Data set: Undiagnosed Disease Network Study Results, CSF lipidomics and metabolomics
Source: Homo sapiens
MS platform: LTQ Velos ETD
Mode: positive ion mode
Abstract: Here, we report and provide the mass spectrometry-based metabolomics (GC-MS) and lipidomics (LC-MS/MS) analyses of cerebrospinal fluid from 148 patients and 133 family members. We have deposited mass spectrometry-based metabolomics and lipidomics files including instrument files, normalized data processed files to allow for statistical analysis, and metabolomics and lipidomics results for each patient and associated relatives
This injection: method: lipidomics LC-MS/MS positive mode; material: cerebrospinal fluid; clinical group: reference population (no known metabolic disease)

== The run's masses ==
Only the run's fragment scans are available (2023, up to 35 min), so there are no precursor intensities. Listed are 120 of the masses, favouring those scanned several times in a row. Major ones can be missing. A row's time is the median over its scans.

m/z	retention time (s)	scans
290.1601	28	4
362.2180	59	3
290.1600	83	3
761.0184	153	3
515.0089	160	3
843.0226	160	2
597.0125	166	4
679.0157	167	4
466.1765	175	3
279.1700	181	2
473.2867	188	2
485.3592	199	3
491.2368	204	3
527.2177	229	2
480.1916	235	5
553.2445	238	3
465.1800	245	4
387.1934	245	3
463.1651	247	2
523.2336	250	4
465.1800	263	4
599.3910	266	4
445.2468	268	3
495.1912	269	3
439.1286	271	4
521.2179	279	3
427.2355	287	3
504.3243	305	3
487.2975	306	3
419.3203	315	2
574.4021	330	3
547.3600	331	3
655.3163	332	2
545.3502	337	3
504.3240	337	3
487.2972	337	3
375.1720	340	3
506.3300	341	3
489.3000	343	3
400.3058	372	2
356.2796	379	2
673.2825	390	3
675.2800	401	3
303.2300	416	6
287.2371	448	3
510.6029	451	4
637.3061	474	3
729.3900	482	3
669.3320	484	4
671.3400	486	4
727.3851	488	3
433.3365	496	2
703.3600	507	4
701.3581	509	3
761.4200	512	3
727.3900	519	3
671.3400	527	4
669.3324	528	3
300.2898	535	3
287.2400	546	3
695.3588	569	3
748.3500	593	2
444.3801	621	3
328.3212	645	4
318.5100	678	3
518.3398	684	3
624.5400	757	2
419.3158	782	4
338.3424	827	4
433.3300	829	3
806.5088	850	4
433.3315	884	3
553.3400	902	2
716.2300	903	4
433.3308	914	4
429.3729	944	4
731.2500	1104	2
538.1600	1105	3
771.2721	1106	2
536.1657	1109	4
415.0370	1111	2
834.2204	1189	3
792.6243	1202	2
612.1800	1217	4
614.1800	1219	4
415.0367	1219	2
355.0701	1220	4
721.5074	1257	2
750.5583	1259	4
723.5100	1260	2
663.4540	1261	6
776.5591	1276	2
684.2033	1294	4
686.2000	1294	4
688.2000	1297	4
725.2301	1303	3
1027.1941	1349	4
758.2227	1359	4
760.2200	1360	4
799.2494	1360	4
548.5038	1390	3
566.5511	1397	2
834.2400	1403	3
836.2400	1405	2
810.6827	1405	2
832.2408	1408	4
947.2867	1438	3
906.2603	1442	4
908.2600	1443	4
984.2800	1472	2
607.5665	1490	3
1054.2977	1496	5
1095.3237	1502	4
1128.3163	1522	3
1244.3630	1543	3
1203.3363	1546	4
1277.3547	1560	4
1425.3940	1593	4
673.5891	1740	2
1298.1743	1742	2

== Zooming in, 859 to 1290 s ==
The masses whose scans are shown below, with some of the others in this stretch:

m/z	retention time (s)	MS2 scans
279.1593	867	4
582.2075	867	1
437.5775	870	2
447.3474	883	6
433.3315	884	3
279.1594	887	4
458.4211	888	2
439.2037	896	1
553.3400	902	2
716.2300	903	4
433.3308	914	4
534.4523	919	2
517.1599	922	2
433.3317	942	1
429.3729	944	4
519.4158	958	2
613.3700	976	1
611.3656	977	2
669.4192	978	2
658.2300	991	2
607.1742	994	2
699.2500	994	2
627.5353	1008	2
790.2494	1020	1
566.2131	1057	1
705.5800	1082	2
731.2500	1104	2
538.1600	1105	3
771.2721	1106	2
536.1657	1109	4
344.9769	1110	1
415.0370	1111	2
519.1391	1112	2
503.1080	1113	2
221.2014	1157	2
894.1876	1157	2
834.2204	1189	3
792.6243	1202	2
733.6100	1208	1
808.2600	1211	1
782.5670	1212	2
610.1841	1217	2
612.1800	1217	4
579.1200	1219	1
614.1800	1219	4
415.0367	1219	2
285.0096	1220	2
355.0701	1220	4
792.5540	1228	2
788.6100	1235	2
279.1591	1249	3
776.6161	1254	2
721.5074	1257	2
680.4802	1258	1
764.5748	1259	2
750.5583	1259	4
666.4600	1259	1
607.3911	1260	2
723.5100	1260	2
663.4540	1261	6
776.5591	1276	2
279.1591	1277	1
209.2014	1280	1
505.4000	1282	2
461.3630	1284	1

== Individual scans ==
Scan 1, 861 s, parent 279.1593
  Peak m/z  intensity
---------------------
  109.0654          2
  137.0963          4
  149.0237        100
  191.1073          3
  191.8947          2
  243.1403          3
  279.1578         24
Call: [M+H]+ of C16H22O4; a weak lead is Dibutyl phthalate, CCCCOC(=O)c1ccccc1C(=O)OCCCC or something close to it.
Assigned peaks: 279.1578: precursor; 149.0237: C8H5O3+

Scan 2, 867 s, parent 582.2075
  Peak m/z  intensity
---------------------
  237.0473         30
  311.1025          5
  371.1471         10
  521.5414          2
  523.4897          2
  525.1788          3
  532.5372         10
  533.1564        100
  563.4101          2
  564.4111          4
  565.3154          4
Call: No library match. Formula candidates: C25H38NNaO11P+ 0.09.

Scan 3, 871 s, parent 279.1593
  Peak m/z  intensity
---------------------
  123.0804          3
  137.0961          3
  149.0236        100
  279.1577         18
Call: [M+H]+ of C16H22O4; probably Dibutyl phthalate, CCCCOC(=O)c1ccccc1C(=O)OCCCC or a near isomer.
Assigned peaks: 279.1577: precursor; 149.0236: C8H5O3+

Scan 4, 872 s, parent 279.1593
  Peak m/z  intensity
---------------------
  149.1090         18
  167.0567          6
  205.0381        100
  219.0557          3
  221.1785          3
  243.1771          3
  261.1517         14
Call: The ion is C16H23O4+. A better scan would help confirm this. Some main peaks are unassigned, so the spectrum may be mixed.

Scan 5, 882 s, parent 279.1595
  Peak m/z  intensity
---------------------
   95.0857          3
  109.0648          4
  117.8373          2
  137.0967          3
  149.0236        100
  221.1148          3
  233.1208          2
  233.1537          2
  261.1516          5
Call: Likely formula C16H22O4 ([M+H]+, ion C16H23O4+).
Assigned peaks: 149.0236: C8H5O3+

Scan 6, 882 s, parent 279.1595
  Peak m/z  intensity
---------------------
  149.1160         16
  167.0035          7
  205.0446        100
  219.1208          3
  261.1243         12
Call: The ion is C16H23O4+. A better scan would help confirm this. Some main peaks are unassigned, so the spectrum may be mixed.

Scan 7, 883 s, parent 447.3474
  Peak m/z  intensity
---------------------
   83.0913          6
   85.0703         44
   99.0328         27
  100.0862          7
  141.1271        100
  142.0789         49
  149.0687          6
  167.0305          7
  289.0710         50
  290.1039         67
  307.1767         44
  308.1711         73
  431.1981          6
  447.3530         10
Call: Tentative composition C28H47O4+. Some main peaks are unassigned, so the spectrum may be mixed.

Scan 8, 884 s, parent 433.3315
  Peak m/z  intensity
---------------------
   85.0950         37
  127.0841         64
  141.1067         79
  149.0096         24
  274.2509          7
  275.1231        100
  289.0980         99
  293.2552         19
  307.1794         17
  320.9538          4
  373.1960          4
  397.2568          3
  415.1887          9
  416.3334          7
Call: Tentative composition C27H45O4+. A better scan would help confirm this. Some main peaks are unassigned, so the spectrum may be mixed.

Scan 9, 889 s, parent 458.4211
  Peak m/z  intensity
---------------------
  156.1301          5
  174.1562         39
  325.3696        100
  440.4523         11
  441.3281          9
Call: Tentative composition C27H56NO4+. A better scan would help confirm this.

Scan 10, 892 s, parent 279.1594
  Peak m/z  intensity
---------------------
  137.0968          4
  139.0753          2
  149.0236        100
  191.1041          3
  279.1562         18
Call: [M+H]+ of C16H22O4; a weak lead is Dibutyl phthalate, CCCCOC(=O)c1ccccc1C(=O)OCCCC or something close to it.
Assigned peaks: 279.1562: precursor; 149.0236: C8H5O3+; 137.0968: C9H13O+

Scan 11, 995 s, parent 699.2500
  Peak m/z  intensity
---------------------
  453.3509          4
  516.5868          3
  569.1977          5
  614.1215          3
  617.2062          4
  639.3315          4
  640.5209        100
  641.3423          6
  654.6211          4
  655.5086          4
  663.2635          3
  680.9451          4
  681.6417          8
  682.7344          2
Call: Tentative composition C32H43O17+. Some main peaks are unassigned, so the spectrum may be mixed.

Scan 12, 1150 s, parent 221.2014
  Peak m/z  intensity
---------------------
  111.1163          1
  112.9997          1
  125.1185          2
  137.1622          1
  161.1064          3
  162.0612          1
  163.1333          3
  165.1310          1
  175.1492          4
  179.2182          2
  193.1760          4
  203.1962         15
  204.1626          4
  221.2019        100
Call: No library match. No confident formula. By mass alone: 111.1163 C8H15+.

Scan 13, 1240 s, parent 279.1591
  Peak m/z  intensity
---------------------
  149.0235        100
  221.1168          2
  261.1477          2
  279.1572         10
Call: Likely formula C16H22O4 ([M+H]+, ion C16H23O4+).
Assigned peaks: 279.1572: precursor; 149.0235: C8H5O3+

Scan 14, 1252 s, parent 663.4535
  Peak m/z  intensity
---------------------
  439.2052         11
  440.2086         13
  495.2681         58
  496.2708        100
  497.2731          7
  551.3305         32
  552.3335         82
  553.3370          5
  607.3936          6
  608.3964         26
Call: [M+H]+ of C42H63O4P, probably Tris(2,4-di-tert-butylphenyl)phosphate, CC(C)(C)c1ccc(OP(=O)(Oc2ccc(C(C)(C)C)cc2C(C)(C)C)Oc2ccc(C(C)(C)C)cc2C(C)(C)C)c(C(C)(C)C)c1.

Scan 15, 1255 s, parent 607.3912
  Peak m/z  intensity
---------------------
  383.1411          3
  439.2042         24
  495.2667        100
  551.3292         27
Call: Likely formula C38H55O4P ([M+H]+, ion C38H56O4P+). Class: Organic phosphoric acids and derivatives.
Ranked candidates for C38H55O4P [M+H]+: 16% CC(C)(C)c1ccc(OP(=O)(Oc2ccc(C(C)(C)C)cc2C(C)(C)C)Oc2ccc(C(C)(C)C)cc2C(C)(C)C)cc1 (in silico); 4% (2-tert-butylphenyl) bis(2,4-ditert-butylphenyl) phosphate, CC(C)(C)c1ccc(OP(=O)(Oc2ccccc2C(C)(C)C)Oc2ccc(C(C)(C)C)cc2C(C)(C)C)c(C(C)(C)C)c1; 80% not listed
Assigned peaks: 551.3292: C34H48O4P+ (C4H8 lost); 495.2667: C30H40O4P+; 439.2042: C26H32O4P+

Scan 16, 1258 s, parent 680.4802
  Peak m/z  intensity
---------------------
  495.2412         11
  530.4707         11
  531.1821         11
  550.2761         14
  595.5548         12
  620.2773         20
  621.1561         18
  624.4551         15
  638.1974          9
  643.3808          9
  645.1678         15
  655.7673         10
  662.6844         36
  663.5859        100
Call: Tentative composition C42H67NO4P+. Another ion of the same compound would help confirm this. Some main peaks are unassigned, so the spectrum may be mixed.

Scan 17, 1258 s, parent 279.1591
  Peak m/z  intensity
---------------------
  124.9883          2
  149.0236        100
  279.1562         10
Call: Likely formula C16H22O4 ([M+H]+, ion C16H23O4+).
Assigned peaks: 279.1562: precursor; 149.0236: C8H5O3+

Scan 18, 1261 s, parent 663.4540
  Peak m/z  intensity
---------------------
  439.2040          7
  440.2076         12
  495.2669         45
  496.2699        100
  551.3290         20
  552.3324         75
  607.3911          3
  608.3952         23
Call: [M+H]+ of C42H63O4P; best candidate, uncertain: Tris(2,4-di-tert-butylphenyl)phosphate, CC(C)(C)c1ccc(OP(=O)(Oc2ccc(C(C)(C)C)cc2C(C)(C)C)Oc2ccc(C(C)(C)C)cc2C(C)(C)C)c(C(C)(C)C)c1.

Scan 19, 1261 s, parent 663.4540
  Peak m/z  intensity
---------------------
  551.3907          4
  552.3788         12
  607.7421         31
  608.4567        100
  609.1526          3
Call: The ion is C42H64O4P+. A better scan would help confirm this. Some main peaks are unassigned, so the spectrum may be mixed.

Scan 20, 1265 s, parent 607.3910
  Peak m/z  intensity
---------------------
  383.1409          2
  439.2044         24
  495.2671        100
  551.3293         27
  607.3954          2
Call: Likely formula C38H55O4P ([M+H]+, ion C38H56O4P+).
Ranked candidates for C38H55O4P [M+H]+: 16% CC(C)(C)c1ccc(OP(=O)(Oc2ccc(C(C)(C)C)cc2C(C)(C)C)Oc2ccc(C(C)(C)C)cc2C(C)(C)C)cc1 (in silico); 4% (2-tert-butylphenyl) bis(2,4-ditert-butylphenyl) phosphate, CC(C)(C)c1ccc(OP(=O)(Oc2ccccc2C(C)(C)C)Oc2ccc(C(C)(C)C)cc2C(C)(C)C)c(C(C)(C)C)c1; 80% not listed
Assigned peaks: 607.3954: precursor; 551.3293: C34H48O4P+ (C4H8 lost); 495.2671: C30H40O4P+; 439.2044: C26H32O4P+

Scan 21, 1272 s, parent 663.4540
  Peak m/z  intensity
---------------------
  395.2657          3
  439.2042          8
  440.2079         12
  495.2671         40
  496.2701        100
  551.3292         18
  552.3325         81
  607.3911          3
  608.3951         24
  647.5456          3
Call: [M+H]+ of C42H63O4P; best candidate, uncertain: Tris(2,4-di-tert-butylphenyl)phosphate, CC(C)(C)c1ccc(OP(=O)(Oc2ccc(C(C)(C)C)cc2C(C)(C)C)Oc2ccc(C(C)(C)C)cc2C(C)(C)C)c(C(C)(C)C)c1.

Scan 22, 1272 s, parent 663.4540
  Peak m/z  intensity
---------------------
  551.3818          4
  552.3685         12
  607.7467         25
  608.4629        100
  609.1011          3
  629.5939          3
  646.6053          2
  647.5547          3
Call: The ion is C42H64O4P+. A better scan would help confirm this. Some main peaks are unassigned, so the spectrum may be mixed.

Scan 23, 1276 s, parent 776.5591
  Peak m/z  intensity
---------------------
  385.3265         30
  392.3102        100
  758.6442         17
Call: Tentative composition C45H79NO7P+. A better scan would help confirm this.

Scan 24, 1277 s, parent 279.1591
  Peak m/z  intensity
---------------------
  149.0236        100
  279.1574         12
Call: Likely formula C16H22O4 ([M+H]+, ion C16H23O4+).
Assigned peaks: 279.1574: precursor; 149.0236: C8H5O3+

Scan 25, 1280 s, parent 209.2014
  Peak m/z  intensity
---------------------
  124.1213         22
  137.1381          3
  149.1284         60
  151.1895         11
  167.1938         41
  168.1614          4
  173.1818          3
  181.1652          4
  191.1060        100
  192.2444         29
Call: The ion is C13H25N2+. A better scan would help confirm this.

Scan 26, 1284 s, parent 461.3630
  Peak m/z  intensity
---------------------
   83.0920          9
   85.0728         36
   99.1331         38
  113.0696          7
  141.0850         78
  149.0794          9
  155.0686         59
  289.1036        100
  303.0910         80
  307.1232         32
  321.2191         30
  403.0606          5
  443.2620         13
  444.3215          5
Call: The ion is C29H49O4+. A better scan would help confirm this. Some main peaks are unassigned, so the spectrum may be mixed.

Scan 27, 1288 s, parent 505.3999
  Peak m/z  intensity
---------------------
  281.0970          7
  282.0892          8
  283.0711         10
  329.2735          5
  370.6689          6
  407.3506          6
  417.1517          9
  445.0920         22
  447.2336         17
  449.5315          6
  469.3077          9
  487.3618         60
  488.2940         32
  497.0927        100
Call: Tentative composition C30H53N2O4+. A better scan would help confirm this.

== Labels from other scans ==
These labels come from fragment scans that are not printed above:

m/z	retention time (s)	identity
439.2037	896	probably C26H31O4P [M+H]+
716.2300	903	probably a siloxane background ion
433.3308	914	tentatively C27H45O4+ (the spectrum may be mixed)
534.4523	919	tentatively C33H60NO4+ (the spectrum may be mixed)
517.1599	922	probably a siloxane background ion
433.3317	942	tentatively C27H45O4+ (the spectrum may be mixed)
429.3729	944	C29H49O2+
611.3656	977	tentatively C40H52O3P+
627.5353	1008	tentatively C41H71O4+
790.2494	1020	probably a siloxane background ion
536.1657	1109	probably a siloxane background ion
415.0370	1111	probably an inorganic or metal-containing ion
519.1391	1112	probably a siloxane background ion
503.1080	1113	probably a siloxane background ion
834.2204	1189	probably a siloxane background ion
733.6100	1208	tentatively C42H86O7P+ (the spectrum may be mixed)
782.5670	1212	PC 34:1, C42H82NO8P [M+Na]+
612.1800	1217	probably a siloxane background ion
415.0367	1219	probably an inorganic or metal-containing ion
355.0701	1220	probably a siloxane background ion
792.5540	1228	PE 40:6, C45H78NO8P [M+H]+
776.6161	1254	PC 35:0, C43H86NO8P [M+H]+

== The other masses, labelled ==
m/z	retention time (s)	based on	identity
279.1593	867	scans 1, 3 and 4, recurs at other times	likely Dibutyl phthalate or an isomer, C16H22O4 [M+H]+, usually a lab contaminant (perhaps background, or a peak's tail)
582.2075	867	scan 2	unknown
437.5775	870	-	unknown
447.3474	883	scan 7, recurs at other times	tentatively C28H47O4+ (the spectrum may be mixed) (perhaps background, or a peak's tail)
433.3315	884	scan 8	tentatively C27H45O4+ (the spectrum may be mixed)
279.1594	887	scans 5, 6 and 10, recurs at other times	tentatively Dibutyl phthalate or an isomer, C16H22O4 [M+H]+, usually a lab contaminant (perhaps background, or a peak's tail)
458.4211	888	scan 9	tentatively C27H56NO4+
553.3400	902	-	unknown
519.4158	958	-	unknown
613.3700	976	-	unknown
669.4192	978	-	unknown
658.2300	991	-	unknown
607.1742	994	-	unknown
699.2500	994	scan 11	tentatively C32H43O17+ (the spectrum may be mixed)
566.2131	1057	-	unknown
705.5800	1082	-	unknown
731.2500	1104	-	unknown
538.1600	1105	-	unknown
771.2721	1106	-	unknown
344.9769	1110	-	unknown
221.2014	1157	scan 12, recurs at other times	unknown (perhaps background, or a peak's tail)
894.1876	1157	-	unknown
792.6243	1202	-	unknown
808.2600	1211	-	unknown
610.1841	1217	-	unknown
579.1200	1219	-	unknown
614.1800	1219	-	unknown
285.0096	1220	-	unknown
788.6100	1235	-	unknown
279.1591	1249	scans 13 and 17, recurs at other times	probably C16H22O4 [M+H]+ (perhaps background, or a peak's tail)
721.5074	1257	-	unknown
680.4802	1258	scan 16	tentatively C42H67NO4P+ (the spectrum may be mixed)
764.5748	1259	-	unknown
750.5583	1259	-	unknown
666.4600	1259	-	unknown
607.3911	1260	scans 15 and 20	probably C38H55O4P [M+H]+
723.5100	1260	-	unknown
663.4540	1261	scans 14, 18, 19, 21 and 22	likely Tris(2,4-di-tert-butylphenyl)phosphate, C42H63O4P [M+H]+, usually a lab contaminant
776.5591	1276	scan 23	tentatively C45H79NO7P+
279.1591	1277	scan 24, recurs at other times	probably C16H22O4 [M+H]+ (perhaps background, or a peak's tail)
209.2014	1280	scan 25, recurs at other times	probably C13H25N2+ (perhaps background, or a peak's tail)
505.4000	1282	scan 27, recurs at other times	tentatively C30H53N2O4+ (perhaps background, or a peak's tail)
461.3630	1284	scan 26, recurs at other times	probably C29H49O4+ (the spectrum may be mixed) (perhaps background, or a peak's tail)